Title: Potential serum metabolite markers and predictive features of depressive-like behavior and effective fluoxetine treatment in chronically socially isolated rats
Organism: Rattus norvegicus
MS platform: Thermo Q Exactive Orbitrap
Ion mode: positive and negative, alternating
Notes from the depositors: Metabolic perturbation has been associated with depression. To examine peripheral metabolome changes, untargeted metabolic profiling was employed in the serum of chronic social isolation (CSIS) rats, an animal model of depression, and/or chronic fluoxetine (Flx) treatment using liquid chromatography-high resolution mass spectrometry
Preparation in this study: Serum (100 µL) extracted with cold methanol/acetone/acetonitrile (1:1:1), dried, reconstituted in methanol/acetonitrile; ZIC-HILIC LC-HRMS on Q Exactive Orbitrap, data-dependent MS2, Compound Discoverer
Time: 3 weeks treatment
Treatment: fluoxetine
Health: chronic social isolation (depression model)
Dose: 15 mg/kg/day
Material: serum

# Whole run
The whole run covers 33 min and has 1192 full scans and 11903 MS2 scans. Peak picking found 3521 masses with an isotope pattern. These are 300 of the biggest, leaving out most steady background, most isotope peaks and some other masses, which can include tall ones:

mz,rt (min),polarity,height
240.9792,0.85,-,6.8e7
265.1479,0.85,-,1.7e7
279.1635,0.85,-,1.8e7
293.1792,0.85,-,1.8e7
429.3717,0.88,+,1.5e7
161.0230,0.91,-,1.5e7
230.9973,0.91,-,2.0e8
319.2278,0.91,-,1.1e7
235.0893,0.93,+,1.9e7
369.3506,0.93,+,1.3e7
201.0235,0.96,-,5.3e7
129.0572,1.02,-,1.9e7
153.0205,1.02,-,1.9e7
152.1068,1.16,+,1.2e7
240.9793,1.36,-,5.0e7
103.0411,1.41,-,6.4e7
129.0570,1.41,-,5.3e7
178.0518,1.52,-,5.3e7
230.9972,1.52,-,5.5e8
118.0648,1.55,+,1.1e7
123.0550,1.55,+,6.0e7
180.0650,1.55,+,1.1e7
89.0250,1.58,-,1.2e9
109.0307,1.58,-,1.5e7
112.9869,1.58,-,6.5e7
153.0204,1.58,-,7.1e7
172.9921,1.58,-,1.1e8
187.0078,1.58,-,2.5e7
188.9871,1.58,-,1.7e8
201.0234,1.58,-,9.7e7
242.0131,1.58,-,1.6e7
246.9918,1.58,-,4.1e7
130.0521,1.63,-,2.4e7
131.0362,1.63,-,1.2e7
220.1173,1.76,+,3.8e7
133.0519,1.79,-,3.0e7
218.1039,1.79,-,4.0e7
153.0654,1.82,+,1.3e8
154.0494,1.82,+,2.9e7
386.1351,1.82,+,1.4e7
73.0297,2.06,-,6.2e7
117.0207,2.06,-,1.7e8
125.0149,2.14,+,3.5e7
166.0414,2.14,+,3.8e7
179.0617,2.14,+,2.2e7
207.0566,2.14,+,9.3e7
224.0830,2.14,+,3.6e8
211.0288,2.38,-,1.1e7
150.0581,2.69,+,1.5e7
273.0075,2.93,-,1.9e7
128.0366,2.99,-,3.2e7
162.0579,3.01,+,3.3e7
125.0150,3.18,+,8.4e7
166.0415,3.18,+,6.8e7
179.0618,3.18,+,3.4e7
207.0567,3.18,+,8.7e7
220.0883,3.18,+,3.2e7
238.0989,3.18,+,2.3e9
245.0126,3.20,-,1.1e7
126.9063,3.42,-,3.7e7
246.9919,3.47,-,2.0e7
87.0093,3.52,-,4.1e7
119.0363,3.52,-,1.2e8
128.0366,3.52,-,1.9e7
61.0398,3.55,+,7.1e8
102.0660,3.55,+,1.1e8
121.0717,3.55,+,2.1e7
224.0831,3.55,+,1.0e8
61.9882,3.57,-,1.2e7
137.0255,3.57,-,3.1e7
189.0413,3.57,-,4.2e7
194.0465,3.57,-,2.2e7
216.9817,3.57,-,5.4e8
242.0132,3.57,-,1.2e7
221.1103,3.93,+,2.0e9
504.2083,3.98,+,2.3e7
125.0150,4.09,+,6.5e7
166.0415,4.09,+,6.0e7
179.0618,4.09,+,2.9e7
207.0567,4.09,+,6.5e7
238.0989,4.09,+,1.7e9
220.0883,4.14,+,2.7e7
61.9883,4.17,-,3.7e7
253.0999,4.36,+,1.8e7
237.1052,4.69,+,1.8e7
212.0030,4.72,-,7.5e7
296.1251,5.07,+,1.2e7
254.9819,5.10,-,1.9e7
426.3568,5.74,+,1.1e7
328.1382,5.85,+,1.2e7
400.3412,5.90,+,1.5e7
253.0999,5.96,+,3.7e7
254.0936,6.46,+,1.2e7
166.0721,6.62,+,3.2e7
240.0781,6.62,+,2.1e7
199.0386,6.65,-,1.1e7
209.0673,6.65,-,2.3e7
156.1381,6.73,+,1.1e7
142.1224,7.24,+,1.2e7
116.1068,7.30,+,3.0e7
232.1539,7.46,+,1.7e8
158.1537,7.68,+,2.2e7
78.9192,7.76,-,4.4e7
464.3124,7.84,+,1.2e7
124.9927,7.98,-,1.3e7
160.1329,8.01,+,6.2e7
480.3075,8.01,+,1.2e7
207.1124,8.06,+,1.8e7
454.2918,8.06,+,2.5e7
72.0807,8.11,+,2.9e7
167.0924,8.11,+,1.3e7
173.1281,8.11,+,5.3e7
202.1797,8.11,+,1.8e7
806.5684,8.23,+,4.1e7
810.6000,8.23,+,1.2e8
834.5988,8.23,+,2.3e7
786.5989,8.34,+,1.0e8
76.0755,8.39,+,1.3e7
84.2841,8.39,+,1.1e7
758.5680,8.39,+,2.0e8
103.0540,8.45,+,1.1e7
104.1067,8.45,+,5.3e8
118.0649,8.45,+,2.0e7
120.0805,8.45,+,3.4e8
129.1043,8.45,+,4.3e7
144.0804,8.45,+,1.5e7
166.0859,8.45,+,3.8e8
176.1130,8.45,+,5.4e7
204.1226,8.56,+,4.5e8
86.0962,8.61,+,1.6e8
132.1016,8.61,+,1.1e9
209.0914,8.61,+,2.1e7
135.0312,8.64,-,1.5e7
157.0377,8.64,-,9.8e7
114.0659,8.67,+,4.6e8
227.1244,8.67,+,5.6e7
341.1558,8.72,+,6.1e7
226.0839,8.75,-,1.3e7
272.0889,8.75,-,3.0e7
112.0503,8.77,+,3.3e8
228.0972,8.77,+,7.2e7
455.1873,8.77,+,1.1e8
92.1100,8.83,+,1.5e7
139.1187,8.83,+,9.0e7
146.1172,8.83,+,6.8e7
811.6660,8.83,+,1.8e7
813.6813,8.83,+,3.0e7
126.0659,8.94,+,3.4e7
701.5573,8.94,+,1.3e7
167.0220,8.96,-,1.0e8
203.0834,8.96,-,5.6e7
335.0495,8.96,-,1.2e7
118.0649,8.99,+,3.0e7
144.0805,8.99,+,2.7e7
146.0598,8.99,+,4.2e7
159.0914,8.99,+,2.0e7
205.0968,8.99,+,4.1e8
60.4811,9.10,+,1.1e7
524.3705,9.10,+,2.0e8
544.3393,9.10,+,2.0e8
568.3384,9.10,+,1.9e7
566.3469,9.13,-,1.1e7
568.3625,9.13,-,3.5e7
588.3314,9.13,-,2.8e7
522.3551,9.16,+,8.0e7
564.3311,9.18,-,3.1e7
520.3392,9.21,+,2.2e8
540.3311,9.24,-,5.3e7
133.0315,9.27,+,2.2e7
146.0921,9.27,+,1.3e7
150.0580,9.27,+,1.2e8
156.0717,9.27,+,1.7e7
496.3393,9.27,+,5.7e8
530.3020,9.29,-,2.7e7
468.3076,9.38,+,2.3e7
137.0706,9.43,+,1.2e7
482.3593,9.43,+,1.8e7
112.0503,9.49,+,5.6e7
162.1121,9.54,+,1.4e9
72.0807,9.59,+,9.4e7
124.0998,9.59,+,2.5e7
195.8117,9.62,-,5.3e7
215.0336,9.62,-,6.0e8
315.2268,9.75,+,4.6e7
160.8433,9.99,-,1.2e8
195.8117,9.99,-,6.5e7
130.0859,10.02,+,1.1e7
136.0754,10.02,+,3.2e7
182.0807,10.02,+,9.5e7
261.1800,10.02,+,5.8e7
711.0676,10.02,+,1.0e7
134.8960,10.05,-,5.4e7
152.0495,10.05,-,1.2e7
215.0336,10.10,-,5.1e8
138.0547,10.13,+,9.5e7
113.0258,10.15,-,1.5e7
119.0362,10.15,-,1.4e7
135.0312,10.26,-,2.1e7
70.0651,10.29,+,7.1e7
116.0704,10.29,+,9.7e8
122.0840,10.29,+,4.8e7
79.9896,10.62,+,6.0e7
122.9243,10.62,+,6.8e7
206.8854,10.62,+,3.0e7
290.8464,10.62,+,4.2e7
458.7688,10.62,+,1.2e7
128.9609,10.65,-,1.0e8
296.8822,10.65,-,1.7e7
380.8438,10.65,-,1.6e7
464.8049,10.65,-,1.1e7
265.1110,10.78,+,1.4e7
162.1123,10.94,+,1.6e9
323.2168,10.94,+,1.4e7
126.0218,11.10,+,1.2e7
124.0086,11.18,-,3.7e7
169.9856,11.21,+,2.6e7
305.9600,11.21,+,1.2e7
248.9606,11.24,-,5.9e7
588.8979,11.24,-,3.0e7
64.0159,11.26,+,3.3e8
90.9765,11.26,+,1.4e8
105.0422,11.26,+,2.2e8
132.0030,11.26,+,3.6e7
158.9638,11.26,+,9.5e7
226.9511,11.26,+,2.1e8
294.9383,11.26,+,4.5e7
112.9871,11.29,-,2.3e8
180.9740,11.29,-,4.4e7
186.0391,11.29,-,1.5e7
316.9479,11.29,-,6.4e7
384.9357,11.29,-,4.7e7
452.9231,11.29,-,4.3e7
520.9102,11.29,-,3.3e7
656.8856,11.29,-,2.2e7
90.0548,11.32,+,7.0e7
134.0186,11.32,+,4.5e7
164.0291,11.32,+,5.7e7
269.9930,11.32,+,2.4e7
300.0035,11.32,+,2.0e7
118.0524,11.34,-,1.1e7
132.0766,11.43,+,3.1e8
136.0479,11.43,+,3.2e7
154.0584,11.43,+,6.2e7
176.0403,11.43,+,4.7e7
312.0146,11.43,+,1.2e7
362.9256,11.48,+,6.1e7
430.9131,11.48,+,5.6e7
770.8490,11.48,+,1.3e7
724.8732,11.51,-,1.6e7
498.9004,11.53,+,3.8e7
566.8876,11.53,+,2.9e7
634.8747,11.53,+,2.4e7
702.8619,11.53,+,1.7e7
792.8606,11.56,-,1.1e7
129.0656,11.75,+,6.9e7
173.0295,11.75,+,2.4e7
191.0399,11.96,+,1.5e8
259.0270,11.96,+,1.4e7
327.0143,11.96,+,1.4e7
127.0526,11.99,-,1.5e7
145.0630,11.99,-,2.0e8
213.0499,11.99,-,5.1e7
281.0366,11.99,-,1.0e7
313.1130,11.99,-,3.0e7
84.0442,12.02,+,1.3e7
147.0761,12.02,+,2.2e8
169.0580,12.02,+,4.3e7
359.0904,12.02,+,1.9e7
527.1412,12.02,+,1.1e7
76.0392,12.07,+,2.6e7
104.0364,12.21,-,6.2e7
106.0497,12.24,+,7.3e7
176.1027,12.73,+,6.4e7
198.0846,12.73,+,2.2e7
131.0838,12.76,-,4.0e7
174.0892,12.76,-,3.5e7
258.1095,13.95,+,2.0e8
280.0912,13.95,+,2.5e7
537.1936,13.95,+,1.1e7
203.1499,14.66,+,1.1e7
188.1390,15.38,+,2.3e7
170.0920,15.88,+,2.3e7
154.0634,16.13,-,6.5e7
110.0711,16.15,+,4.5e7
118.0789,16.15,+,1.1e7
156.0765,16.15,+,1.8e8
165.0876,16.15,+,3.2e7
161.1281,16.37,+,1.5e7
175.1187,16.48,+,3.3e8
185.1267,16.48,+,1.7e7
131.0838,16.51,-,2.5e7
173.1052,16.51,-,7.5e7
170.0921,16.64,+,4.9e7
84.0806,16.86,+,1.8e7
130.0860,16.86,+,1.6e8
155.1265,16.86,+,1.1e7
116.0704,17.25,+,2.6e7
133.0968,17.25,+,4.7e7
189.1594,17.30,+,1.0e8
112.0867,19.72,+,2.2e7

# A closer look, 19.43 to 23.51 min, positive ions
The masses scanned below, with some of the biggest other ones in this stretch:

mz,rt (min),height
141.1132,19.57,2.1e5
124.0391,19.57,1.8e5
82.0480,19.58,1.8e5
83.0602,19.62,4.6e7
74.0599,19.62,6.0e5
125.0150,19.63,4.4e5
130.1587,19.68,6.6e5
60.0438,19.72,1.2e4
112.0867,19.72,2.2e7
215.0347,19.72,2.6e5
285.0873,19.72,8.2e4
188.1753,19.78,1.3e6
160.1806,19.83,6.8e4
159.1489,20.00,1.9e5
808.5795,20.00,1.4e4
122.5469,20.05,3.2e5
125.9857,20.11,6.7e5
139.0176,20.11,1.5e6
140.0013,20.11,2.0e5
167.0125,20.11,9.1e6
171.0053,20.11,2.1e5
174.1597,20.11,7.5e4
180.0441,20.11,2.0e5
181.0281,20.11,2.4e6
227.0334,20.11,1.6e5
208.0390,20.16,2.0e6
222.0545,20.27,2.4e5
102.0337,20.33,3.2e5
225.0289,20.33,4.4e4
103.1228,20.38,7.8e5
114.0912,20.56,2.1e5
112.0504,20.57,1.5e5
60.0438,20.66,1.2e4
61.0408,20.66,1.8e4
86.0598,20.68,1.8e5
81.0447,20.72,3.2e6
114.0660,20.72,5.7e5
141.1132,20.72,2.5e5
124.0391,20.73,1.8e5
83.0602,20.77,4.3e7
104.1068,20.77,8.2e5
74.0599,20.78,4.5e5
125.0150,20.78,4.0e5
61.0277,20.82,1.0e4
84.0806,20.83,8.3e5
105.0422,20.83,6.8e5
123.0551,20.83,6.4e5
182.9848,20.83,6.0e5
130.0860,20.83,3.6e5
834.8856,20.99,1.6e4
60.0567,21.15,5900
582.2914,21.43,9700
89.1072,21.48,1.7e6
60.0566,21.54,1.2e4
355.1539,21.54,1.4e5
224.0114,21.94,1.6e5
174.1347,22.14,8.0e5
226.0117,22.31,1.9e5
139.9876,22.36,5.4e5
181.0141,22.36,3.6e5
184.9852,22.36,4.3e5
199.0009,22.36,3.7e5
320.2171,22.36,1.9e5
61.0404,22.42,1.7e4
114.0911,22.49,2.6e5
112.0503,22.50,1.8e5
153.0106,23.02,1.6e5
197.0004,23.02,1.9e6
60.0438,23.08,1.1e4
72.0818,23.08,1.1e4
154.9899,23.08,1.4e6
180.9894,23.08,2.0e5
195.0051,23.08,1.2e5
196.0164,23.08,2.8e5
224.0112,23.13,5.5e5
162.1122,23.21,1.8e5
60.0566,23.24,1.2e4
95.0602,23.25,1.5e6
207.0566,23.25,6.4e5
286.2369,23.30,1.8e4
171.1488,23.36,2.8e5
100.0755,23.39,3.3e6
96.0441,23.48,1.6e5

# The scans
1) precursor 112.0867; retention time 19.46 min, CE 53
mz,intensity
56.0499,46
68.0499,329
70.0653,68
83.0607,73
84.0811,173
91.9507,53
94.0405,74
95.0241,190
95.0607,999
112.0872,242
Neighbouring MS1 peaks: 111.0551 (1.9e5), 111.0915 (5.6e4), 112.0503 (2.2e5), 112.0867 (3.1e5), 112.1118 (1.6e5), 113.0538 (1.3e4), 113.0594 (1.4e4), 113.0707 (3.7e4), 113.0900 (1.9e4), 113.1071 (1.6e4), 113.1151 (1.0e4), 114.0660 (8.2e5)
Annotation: Histamine, NCCc1c[nH]cn1; C5H9N3, [M+H]+. No standard was run. Estimated probability 0.92.
Peaks: 56.0499 C3H6N+ (loss of C2H4N2); 68.0499 C4H6N+ (loss of CH4N2); 70.0653 C4H8N+ (loss of CH2N2); 83.0607 C4H7N2+ (loss of CH3N); 95.0607 C5H7N2+ (loss of NH3); 112.0872 C5H10N3+ precursor
Candidates for C5H9N3 [M+H]+, with the chance of each: Histamine, NCCc1c[nH]cn1 (0.92); something else (0.08)

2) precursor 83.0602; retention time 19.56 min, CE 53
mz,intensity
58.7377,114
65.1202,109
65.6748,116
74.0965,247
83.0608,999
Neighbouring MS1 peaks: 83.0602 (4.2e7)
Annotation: The ion is C4H7N2+. A better scan would help confirm this.

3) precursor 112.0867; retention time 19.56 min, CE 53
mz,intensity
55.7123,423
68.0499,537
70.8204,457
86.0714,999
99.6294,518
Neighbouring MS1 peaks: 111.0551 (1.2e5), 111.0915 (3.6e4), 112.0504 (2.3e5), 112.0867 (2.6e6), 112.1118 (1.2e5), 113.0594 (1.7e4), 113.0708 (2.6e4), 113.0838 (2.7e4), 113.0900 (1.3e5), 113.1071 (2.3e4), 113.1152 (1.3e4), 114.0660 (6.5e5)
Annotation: The ion is C5H10N3+. May be an in-source fragment. Estimated probability 1.00.
Peaks: 68.0499 C4H6N+ (loss of CH4N2); 86.0714 C3H8N3+ (loss of C2H2)

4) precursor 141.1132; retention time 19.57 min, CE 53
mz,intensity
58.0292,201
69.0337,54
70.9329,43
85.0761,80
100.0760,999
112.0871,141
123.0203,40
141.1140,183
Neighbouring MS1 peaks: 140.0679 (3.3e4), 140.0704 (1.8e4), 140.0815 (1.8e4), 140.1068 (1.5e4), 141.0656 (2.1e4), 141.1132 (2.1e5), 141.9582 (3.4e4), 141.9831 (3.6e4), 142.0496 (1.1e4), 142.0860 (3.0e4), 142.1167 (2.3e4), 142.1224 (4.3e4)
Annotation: The ion is C6H13N4+. Much of the strong signal is not assigned to this ion.

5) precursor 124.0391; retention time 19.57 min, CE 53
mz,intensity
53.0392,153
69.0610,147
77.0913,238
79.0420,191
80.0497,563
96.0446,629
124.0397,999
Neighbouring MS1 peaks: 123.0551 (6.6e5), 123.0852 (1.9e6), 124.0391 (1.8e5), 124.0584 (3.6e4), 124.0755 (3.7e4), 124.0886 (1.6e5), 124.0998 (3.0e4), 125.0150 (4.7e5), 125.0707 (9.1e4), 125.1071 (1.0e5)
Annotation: [M+H]+ of C6H5NO2; probably nicotinic acid, O=C(O)c1cccnc1 or a near isomer. Estimated probability 0.71. The spectrum may be mixed.
Peaks: 53.0392 C4H5+ (loss of C2HNO2); 79.0420 C5H5N+•; 80.0497 C5H6N+ (loss of CO2); 96.0446 C5H6NO+ (loss of CO); 124.0397 C6H6NO2+ precursor
Candidates for C6H5NO2 [M+H]+, with the chance of each: nicotinic acid, O=C(O)c1cccnc1 (0.35); Isonicotinic acid, O=C(O)c1ccncc1 (0.07); 1,4-dihydrofuro[3,4-b]pyrrol-6-one, O=C1OCc2cc[nH]c21 (0.03); something else (0.55)

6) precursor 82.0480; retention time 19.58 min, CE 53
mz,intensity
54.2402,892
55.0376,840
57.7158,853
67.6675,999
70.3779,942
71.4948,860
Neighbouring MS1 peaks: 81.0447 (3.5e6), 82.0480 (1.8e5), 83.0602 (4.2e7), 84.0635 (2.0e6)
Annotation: The ion is C4H5N2+. The selected precursor is its M+1 isotope peak.

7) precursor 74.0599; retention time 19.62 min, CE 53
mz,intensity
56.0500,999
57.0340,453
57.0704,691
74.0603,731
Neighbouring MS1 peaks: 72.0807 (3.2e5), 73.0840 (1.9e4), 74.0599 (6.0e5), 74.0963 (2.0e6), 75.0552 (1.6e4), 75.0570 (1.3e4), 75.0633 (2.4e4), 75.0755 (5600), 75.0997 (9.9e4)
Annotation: Tentatively Aminoacetone, CC(=O)CN (C3H7NO, [M+H]+). Estimated probability 0.50. The spectrum may be mixed.
Peaks: 56.0500 C3H6N+ (loss of H2O); 57.0340 C3H5O+ (loss of NH3); 74.0603 C3H8NO+ precursor
Candidates for C3H7NO [M+H]+, with the chance of each: Aminoacetone, CC(=O)CN (0.50); something else (0.50)

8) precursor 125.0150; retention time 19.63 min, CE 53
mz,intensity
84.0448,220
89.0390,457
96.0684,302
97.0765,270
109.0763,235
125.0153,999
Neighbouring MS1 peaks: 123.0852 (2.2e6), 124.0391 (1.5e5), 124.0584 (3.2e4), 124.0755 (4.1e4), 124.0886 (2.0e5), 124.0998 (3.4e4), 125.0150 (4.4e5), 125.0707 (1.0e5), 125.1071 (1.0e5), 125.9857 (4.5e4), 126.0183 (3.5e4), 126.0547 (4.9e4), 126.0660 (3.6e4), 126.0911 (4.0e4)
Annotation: The ion is C7H6Cl+. A better scan would help confirm this.

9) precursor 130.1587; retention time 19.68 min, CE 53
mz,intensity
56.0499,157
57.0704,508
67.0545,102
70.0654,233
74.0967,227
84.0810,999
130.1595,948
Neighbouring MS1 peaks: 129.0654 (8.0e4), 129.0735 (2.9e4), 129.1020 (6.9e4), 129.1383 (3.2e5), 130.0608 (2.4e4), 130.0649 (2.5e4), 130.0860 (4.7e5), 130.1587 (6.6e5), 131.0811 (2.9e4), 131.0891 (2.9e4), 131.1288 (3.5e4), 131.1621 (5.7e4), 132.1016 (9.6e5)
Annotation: Tentative composition C8H20N+.

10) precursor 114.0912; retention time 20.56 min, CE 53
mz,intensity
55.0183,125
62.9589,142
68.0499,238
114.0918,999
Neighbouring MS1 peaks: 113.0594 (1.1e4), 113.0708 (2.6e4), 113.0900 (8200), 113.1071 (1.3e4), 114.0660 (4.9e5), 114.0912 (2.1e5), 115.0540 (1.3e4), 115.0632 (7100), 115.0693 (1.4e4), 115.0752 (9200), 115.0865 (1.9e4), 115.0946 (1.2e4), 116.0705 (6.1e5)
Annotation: Likely formula C6H11NO ([M+H]+, ion C6H12NO+). Estimated probability 0.71. The spectrum may be mixed.
Peaks: 55.0183 C3H3O+ (loss of C3H9N); 68.0499 C4H6N+ (loss of C2H6O); 114.0918 C6H12NO+ precursor
Candidates for C6H11NO [M+H]+, with the chance of each: (NE)-N-[(E)-hex-4-en-3-ylidene]hydroxylamine, CC=CC(CC)=NO (0.08); CC(O)C1CCC=N1 (in silico) (0.06); something else (0.86)

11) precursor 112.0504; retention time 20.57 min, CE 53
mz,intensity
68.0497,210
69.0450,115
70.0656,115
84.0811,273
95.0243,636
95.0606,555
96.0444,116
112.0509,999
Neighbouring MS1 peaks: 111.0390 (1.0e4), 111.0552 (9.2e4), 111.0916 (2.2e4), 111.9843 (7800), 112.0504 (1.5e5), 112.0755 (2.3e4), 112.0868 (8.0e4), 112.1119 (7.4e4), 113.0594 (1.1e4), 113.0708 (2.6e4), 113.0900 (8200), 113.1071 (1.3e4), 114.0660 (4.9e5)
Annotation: [M+H]+ of C4H5N3O, probably Cytosine, N=c1ccnc(O)[nH]1. The spectrum may be mixed.

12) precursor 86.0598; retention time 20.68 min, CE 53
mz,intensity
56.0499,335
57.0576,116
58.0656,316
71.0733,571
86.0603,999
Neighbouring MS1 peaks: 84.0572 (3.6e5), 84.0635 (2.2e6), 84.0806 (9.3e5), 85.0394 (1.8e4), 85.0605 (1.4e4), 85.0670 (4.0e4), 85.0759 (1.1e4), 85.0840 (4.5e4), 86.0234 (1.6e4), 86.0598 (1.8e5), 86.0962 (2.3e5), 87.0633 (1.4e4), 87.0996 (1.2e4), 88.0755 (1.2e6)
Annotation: Likely formula C4H7NO ([M+H]+, ion C4H8NO+). Estimated probability 0.88. The spectrum may be mixed.
Peaks: 56.0499 C3H6N+ (loss of CH2O); 58.0656 C3H8N+ (loss of CO); 86.0603 C4H8NO+ precursor
Candidates for C4H7NO [M+H]+, with the chance of each: 2-Pyrrolidinone, OC1=NCCC1 (0.13); 1-(aziridin-1-yl)ethanone, CC(=O)N1CC1 (0.04); something else (0.83)

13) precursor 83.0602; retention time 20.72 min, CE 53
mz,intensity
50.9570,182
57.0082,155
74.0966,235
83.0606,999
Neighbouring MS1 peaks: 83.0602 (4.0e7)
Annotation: Tentative composition C4H7N2+.

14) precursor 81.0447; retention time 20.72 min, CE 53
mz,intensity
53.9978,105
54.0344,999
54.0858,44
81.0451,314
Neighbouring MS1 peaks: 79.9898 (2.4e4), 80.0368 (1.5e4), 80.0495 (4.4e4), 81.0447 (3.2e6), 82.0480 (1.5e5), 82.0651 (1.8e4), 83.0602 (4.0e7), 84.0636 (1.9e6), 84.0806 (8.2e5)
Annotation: Likely formula C4H4N2 ([M+H]+, ion C4H5N2+). Estimated probability 0.77.
Peaks: 54.0344 C3H4N+ (loss of HCN); 81.0451 C4H5N2+ precursor

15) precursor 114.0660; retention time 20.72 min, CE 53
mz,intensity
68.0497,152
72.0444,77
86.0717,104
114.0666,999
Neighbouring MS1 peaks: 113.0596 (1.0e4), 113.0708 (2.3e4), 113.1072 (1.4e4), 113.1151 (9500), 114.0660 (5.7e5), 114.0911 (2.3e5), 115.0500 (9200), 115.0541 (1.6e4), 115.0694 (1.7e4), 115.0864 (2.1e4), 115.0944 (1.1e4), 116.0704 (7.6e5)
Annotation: Likely formula C4H7N3O ([M+H]+, ion C4H8N3O+). Estimated probability 0.79.
Peaks: 72.0444 C3H6NO+ (loss of CH2N2); 86.0717 C3H8N3+ (loss of CO); 114.0666 C4H8N3O+ precursor
Candidates, with the chance of each: Creatinine, CN1CC(=O)NC1=N as [M+H]+ (0.27); Creatine, CN(CC(=O)O)C(=N)N as [M+H-H2O]+ (0.06); 5-amino-4-methyl-1,2-dihydropyrazol-3-one, Cc1c(N)[nH][nH]c1=O as [M+H]+ (0.04); something else (0.63)

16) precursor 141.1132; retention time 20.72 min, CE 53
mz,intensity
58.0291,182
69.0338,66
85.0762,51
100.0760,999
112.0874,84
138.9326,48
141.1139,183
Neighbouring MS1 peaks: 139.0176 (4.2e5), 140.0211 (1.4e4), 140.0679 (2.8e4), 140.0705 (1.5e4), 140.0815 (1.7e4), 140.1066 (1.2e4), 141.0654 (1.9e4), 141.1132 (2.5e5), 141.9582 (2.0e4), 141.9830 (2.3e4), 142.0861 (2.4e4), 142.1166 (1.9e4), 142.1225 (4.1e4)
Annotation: Tentative composition C6H13N4+. Much of the strong signal is not assigned to this ion.

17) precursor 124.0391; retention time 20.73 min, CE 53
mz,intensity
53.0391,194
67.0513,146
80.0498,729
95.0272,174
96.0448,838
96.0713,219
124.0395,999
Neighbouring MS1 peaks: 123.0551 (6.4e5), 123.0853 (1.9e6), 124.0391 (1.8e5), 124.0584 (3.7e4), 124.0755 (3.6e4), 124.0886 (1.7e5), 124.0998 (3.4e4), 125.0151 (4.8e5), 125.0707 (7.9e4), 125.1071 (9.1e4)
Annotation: [M+H]+ of C6H5NO2; probably nicotinic acid, O=C(O)c1cccnc1 or a near isomer. Estimated probability 0.72. The spectrum may be mixed.
Peaks: 53.0391 C4H5+ (loss of C2HNO2); 80.0498 C5H6N+ (loss of CO2); 96.0448 C5H6NO+ (loss of CO); 124.0395 C6H6NO2+ precursor
Candidates for C6H5NO2 [M+H]+, with the chance of each: nicotinic acid, O=C(O)c1cccnc1 (0.36); Isonicotinic acid, O=C(O)c1ccncc1 (0.07); 1,4-dihydrofuro[3,4-b]pyrrol-6-one, O=C1OCc2cc[nH]c21 (0.03); something else (0.54)

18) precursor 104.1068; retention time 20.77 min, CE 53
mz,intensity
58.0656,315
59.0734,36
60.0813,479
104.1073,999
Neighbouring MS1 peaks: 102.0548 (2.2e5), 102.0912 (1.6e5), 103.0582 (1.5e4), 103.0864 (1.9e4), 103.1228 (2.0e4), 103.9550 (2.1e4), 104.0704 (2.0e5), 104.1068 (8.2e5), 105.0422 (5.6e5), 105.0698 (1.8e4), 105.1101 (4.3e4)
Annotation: Tentatively Choline, C[N+](C)(C)CCO (C5H14NO, [M]+). Estimated probability 0.67. Likely class: Organonitrogen compounds.
Peaks: 58.0656 C3H8N+ (loss of C2H6O); 60.0813 C3H10N+ (loss of C2H4O); 104.1073 C5H14NO+ precursor
Candidates for C5H14NO [M]+, with the chance of each: Choline, C[N+](C)(C)CCO (0.67); something else (0.33)

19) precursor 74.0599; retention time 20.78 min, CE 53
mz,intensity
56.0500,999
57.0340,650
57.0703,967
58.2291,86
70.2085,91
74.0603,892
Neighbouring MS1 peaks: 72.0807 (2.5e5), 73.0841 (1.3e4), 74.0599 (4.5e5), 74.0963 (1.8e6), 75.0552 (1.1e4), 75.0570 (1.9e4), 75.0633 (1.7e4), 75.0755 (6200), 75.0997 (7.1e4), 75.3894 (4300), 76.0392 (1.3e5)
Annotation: Likely formula C3H7NO ([M+H]+, ion C3H8NO+). Estimated probability 0.89. The spectrum may be mixed.
Peaks: 56.0500 C3H6N+ (loss of H2O); 57.0340 C3H5O+ (loss of NH3); 74.0603 C3H8NO+ precursor
Candidates for C3H7NO [M+H]+, with the chance of each: Aminoacetone, CC(=O)CN (0.51); something else (0.49)

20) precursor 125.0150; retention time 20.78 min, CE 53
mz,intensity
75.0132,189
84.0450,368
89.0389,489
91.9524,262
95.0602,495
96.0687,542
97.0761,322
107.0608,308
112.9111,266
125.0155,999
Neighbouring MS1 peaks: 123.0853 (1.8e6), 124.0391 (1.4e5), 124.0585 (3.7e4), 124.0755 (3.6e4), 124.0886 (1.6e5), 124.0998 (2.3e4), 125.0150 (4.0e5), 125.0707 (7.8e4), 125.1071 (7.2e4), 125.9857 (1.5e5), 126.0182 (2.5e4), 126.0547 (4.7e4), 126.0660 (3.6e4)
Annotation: Tentative composition C7H6Cl+. A better scan would help confirm this.

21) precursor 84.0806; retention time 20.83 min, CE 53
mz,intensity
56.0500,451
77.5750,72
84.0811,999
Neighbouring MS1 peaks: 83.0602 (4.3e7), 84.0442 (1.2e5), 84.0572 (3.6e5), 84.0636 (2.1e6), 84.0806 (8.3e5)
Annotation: Likely formula C5H9N ([M+H]+, ion C5H10N+). A better scan would help confirm this. Estimated probability 0.80. The spectrum may be mixed.
Peaks: 56.0500 C3H6N+ (loss of C2H4); 84.0811 C5H10N+ precursor
Candidates, with the chance of each: Pentanenitrile, CCCCC#N as [M+H]+ (0.08); Prolinol, OCC1CCCN1 as [M+H-H2O]+ (0.03); something else (0.89)

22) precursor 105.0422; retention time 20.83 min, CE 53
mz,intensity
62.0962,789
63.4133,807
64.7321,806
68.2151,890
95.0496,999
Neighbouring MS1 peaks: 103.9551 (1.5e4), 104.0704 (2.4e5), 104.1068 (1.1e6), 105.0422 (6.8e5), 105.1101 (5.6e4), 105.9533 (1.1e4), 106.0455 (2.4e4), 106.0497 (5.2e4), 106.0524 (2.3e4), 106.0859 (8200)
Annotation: The ion is C4H6N2Na+. This ion alone may not settle the call.

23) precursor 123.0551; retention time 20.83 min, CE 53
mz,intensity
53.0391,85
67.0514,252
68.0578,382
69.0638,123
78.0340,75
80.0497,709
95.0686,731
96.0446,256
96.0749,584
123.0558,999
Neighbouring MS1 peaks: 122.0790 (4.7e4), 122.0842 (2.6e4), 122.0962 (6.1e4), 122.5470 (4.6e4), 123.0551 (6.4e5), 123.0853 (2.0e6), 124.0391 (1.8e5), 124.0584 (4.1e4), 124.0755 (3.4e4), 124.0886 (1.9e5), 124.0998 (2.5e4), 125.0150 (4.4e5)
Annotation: The ion is C6H7N2O+. The spectrum may be mixed.

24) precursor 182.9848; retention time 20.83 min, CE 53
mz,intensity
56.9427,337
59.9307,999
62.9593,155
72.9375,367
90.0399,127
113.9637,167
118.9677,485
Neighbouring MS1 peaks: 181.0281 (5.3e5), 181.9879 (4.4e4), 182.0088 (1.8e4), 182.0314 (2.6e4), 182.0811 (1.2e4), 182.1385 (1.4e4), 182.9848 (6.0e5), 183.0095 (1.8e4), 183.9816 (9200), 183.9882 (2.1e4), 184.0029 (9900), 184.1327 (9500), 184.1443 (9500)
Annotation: Likely inorganic or metal-containing ion. Estimated probability 0.80.

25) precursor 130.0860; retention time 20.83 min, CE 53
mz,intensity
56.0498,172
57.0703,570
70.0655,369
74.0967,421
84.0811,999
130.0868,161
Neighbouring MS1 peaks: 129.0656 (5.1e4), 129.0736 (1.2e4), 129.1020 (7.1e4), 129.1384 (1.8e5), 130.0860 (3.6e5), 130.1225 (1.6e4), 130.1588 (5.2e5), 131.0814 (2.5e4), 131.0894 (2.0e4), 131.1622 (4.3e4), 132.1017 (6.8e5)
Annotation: Likely formula C6H11NO2 ([M+H]+, ion C6H12NO2+). Estimated probability 0.77. The spectrum may be mixed.
Peaks: 56.0498 C3H6N+ (loss of C3H6O2); 57.0703 C4H9+ (loss of C2H3NO2); 70.0655 C4H8N+ (loss of C2H4O2); 74.0967 C4H12N+ (loss of C2O2); 84.0811 C5H10N+ (loss of CH2O2); 130.0868 C6H12NO2+ precursor
Candidates for C6H11NO2 [M+H]+, with the chance of each: Pipecolic acid, O=C(O)C1CCCCN1 (0.27); something else (0.73)

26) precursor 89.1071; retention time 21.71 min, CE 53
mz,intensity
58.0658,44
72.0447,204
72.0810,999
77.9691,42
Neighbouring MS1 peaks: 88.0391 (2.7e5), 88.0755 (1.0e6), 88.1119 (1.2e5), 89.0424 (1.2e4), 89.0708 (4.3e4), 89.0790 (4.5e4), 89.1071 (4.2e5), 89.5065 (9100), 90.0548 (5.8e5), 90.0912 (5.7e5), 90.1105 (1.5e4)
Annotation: Likely formula C4H12N2 ([M+H]+, ion C4H13N2+). Estimated probability 0.97. Likely class: Organonitrogen compounds.
Peaks: 58.0658 C3H8N+ (loss of CH5N); 72.0810 C4H10N+ (loss of NH3)
Candidates for C4H12N2 [M+H]+, with the chance of each: Putrescine, NCCCCN (0.28); N'-methylpropane-1,3-diamine, CNCCCN (0.04); 1,1-Dimethylethylenediamine, CN(C)CCN (0.03); something else (0.65)

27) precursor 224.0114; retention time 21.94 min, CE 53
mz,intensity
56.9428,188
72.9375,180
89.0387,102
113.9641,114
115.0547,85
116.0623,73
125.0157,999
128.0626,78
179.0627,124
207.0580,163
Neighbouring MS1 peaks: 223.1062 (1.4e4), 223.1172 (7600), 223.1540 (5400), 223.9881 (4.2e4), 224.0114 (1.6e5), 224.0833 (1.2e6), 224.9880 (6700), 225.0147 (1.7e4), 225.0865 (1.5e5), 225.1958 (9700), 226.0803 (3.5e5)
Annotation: No confident formula. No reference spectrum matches. The spectrum may be mixed.

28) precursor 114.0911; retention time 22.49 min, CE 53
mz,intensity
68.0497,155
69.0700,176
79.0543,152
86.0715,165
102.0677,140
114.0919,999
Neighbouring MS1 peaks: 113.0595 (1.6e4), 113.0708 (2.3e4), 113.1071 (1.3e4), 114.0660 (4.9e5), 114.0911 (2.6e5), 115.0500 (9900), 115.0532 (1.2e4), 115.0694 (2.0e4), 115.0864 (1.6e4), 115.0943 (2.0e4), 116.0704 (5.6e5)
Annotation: The ion is C6H12NO+. Estimated probability 1.00.
Peaks: 68.0497 C4H6N+ (loss of C2H6O); 69.0700 C5H9+ (loss of CH3NO); 79.0543 C6H7+ (loss of H2O + NH3); 114.0919 C6H12NO+ precursor

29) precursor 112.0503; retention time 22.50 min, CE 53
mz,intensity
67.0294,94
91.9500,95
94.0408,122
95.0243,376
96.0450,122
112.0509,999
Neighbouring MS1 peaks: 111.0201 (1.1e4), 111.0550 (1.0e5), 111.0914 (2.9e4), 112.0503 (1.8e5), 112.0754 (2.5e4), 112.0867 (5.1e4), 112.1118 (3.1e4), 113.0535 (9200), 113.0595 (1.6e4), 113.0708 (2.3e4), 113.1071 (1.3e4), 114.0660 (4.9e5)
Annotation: Likely formula C4H5N3O ([M+H]+, ion C4H6N3O+). Estimated probability 0.94.
Peaks: 67.0294 C3H3N2+ (loss of CH3NO); 94.0408 C4H4N3+ (loss of H2O); 95.0243 C4H3N2O+ (loss of NH3); 112.0509 C4H6N3O+ precursor
Candidates for C4H5N3O [M+H]+, with the chance of each: Cytosine, N=c1ccnc(O)[nH]1 (0.34); something else (0.66)

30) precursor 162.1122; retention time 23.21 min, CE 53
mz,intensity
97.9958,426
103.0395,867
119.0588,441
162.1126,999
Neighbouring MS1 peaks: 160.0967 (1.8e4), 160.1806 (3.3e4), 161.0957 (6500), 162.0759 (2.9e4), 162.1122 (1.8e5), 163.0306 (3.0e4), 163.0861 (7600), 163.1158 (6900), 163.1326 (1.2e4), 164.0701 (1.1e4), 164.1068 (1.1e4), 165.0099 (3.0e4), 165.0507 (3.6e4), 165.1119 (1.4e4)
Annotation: The ion is C7H16NO3+. Estimated probability 0.92.
Peaks: 103.0395 C4H7O3+ (loss of C3H9N); 162.1126 C7H16NO3+ precursor

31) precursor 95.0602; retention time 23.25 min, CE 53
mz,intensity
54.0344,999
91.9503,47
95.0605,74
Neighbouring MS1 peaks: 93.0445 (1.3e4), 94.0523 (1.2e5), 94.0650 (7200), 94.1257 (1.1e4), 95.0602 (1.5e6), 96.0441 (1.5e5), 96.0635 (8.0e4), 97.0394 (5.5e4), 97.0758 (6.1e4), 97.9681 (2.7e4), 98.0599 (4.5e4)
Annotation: The ion is C5H7N2+. Estimated probability 0.99.
Peaks: 54.0344 C3H4N+ (loss of C2H3N); 95.0605 C5H7N2+ precursor

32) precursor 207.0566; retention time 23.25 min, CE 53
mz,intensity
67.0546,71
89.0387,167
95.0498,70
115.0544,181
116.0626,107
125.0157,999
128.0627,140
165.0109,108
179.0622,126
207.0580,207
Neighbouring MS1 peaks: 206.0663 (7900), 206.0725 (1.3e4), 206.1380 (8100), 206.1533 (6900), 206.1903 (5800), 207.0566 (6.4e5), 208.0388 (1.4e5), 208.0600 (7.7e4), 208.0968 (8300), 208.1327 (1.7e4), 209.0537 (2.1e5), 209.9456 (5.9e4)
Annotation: The ion is C12H12ClO+. Estimated probability 0.99.
Peaks: 67.0546 C5H7+; 89.0387 C7H5+; 95.0498 C6H7O+; 115.0544 C9H7+ (loss of C3H5ClO); 116.0626 C9H8+•; 125.0157 C7H6Cl+ (loss of C5H6O); 128.0627 C10H8+•; 165.0109 C9H6ClO+ (loss of C3H6); 179.0622 C11H12Cl+ (loss of CO); 207.0580 C12H12ClO+ precursor
Candidates for C12H13ClO2 [M+H-H2O]+, with the chance of each: 2-(2-chlorophenyl)-2-hydroxycyclohexan-1-one, O=C1CCCCC1(O)c1ccccc1Cl (0.15); something else (0.85)

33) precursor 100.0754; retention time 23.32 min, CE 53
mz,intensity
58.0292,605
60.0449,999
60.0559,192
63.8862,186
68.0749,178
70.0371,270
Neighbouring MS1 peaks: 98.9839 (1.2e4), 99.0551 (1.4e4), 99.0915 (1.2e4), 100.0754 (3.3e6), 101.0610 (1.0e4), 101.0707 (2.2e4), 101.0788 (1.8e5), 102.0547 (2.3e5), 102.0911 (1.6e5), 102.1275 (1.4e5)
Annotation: The ion is C5H10NO+. Estimated probability 0.98.
Peaks: 58.0292 C2H4NO+ (loss of C3H6); 60.0449 C2H6NO+ (loss of C3H4)

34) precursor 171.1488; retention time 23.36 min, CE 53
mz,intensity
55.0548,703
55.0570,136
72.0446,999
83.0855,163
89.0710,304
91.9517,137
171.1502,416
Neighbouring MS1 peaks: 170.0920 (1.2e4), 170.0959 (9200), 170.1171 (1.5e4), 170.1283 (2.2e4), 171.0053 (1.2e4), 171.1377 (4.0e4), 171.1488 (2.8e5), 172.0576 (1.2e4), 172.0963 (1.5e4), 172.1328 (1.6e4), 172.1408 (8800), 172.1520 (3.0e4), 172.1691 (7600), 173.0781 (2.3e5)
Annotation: Likely formula C9H18N2O ([M+H]+, ion C9H19N2O+). Estimated probability 0.97.
Peaks: 55.0548 C4H7+; 72.0446 C3H6NO+ (loss of C6H13N); 83.0855 C6H11+ (loss of C3H8N2O); 89.0710 C3H9N2O+ (loss of C6H10); 171.1502 C9H19N2O+ precursor
Candidates for C9H18N2O [M+H]+, with the chance of each: 3-Cyclohexyl-1,1-dimethylurea, CN(C)C(=O)NC1CCCCC1 (0.40); something else (0.60)

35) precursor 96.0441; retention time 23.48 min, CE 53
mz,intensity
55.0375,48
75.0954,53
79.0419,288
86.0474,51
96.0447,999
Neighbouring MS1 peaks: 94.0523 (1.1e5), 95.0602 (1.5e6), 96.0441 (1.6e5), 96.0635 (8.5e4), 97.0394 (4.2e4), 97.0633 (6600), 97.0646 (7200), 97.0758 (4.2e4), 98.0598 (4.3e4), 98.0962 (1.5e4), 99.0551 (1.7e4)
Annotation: The ion is C5H6NO+. May be an in-source fragment. Estimated probability 1.00.
Peaks: 79.0419 C5H5N+•; 96.0447 C5H6NO+ precursor

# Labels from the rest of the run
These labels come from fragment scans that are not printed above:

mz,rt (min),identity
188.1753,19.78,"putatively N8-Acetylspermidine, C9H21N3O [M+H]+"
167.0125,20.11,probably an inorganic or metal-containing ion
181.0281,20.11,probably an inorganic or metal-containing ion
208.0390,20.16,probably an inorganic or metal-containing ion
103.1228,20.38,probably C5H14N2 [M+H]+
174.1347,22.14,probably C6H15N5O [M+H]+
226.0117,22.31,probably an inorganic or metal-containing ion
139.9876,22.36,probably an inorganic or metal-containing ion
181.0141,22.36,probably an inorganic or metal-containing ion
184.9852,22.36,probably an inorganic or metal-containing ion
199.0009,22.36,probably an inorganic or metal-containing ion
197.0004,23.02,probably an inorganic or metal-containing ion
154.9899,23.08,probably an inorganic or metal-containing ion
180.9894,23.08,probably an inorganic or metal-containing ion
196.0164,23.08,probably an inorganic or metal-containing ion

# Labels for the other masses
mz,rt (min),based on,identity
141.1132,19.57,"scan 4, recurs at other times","probably C6H13N4+ (the spectrum may be mixed) (perhaps background, or a peak's tail)"
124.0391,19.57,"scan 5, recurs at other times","likely nicotinic acid or an isomer, C6H5NO2 [M+H]+ (the spectrum may be mixed) (perhaps background, or a peak's tail)"
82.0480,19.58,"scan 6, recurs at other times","perhaps an isotope peak of C4H5N2+ (perhaps background, or a peak's tail)"
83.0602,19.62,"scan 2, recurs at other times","probably C4H7N2+ (perhaps background, or a peak's tail)"
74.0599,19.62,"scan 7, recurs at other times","tentatively Aminoacetone, C3H7NO [M+H]+ (the spectrum may be mixed) (perhaps background, or a peak's tail)"
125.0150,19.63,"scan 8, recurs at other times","probably C7H6Cl+ (perhaps background, or a peak's tail)"
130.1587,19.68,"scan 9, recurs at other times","tentatively C8H20N+ (perhaps background, or a peak's tail)"
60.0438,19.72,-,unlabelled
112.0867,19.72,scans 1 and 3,"Histamine, C5H9N3 [M+H]+"
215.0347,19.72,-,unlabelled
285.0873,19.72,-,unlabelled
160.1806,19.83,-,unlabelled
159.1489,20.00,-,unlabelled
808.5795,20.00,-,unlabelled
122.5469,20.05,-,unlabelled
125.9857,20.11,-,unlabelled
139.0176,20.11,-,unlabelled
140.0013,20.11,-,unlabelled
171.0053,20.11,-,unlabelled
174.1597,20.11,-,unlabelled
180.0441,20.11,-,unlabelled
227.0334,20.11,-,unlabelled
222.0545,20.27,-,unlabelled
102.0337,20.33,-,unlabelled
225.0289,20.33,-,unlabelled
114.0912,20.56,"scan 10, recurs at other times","probably C6H11NO [M+H]+ (the spectrum may be mixed) (perhaps background, or a peak's tail)"
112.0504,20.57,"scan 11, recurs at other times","likely Cytosine, C4H5N3O [M+H]+ (the spectrum may be mixed) (perhaps background, or a peak's tail)"
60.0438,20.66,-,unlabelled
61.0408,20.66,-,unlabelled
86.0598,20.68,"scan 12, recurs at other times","probably C4H7NO [M+H]+ (the spectrum may be mixed) (perhaps background, or a peak's tail)"
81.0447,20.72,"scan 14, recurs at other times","probably C4H4N2 [M+H]+ (perhaps background, or a peak's tail)"
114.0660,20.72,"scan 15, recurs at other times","probably C4H7N3O [M+H]+ (perhaps background, or a peak's tail)"
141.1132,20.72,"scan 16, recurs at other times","tentatively C6H13N4+ (the spectrum may be mixed) (perhaps background, or a peak's tail)"
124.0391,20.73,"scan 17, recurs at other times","likely nicotinic acid or an isomer, C6H5NO2 [M+H]+ (the spectrum may be mixed) (perhaps background, or a peak's tail)"
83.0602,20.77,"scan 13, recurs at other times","tentatively C4H7N2+ (perhaps background, or a peak's tail)"
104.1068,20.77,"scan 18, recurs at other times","tentatively Choline, C5H14NO [M]+ (perhaps background, or a peak's tail)"
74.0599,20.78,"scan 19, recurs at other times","probably C3H7NO [M+H]+ (the spectrum may be mixed) (perhaps background, or a peak's tail)"
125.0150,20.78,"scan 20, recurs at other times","tentatively C7H6Cl+ (perhaps background, or a peak's tail)"
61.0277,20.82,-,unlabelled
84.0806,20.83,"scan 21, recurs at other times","probably C5H9N [M+H]+ (the spectrum may be mixed) (perhaps background, or a peak's tail)"
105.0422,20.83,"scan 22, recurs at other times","probably C4H6N2Na+ (perhaps background, or a peak's tail)"
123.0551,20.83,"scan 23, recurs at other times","probably C6H7N2O+ (the spectrum may be mixed) (perhaps background, or a peak's tail)"
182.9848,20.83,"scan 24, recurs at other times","probably an inorganic or metal-containing ion (perhaps background, or a peak's tail)"
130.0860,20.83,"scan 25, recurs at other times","probably C6H11NO2 [M+H]+ (the spectrum may be mixed) (perhaps background, or a peak's tail)"
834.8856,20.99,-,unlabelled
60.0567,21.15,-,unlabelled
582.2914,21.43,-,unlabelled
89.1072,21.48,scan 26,probably C4H12N2 [M+H]+
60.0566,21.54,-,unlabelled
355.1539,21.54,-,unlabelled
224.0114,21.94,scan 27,unlabelled
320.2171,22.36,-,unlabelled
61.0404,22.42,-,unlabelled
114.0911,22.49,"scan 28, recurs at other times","C6H12NO+ (perhaps background, or a peak's tail)"
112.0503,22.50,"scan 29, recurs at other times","probably C4H5N3O [M+H]+ (perhaps background, or a peak's tail)"
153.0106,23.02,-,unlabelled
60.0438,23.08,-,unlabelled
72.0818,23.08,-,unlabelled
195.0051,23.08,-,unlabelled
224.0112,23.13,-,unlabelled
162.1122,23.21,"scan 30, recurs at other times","C7H16NO3+ (perhaps background, or a peak's tail)"
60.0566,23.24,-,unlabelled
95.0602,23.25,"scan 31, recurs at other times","C5H7N2+ (perhaps background, or a peak's tail)"
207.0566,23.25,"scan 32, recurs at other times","C12H12ClO+ (perhaps background, or a peak's tail)"
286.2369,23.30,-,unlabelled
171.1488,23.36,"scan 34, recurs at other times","probably C9H18N2O [M+H]+ (perhaps background, or a peak's tail)"
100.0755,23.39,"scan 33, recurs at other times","C5H10NO+ (perhaps background, or a peak's tail)"
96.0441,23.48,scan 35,C5H6NO+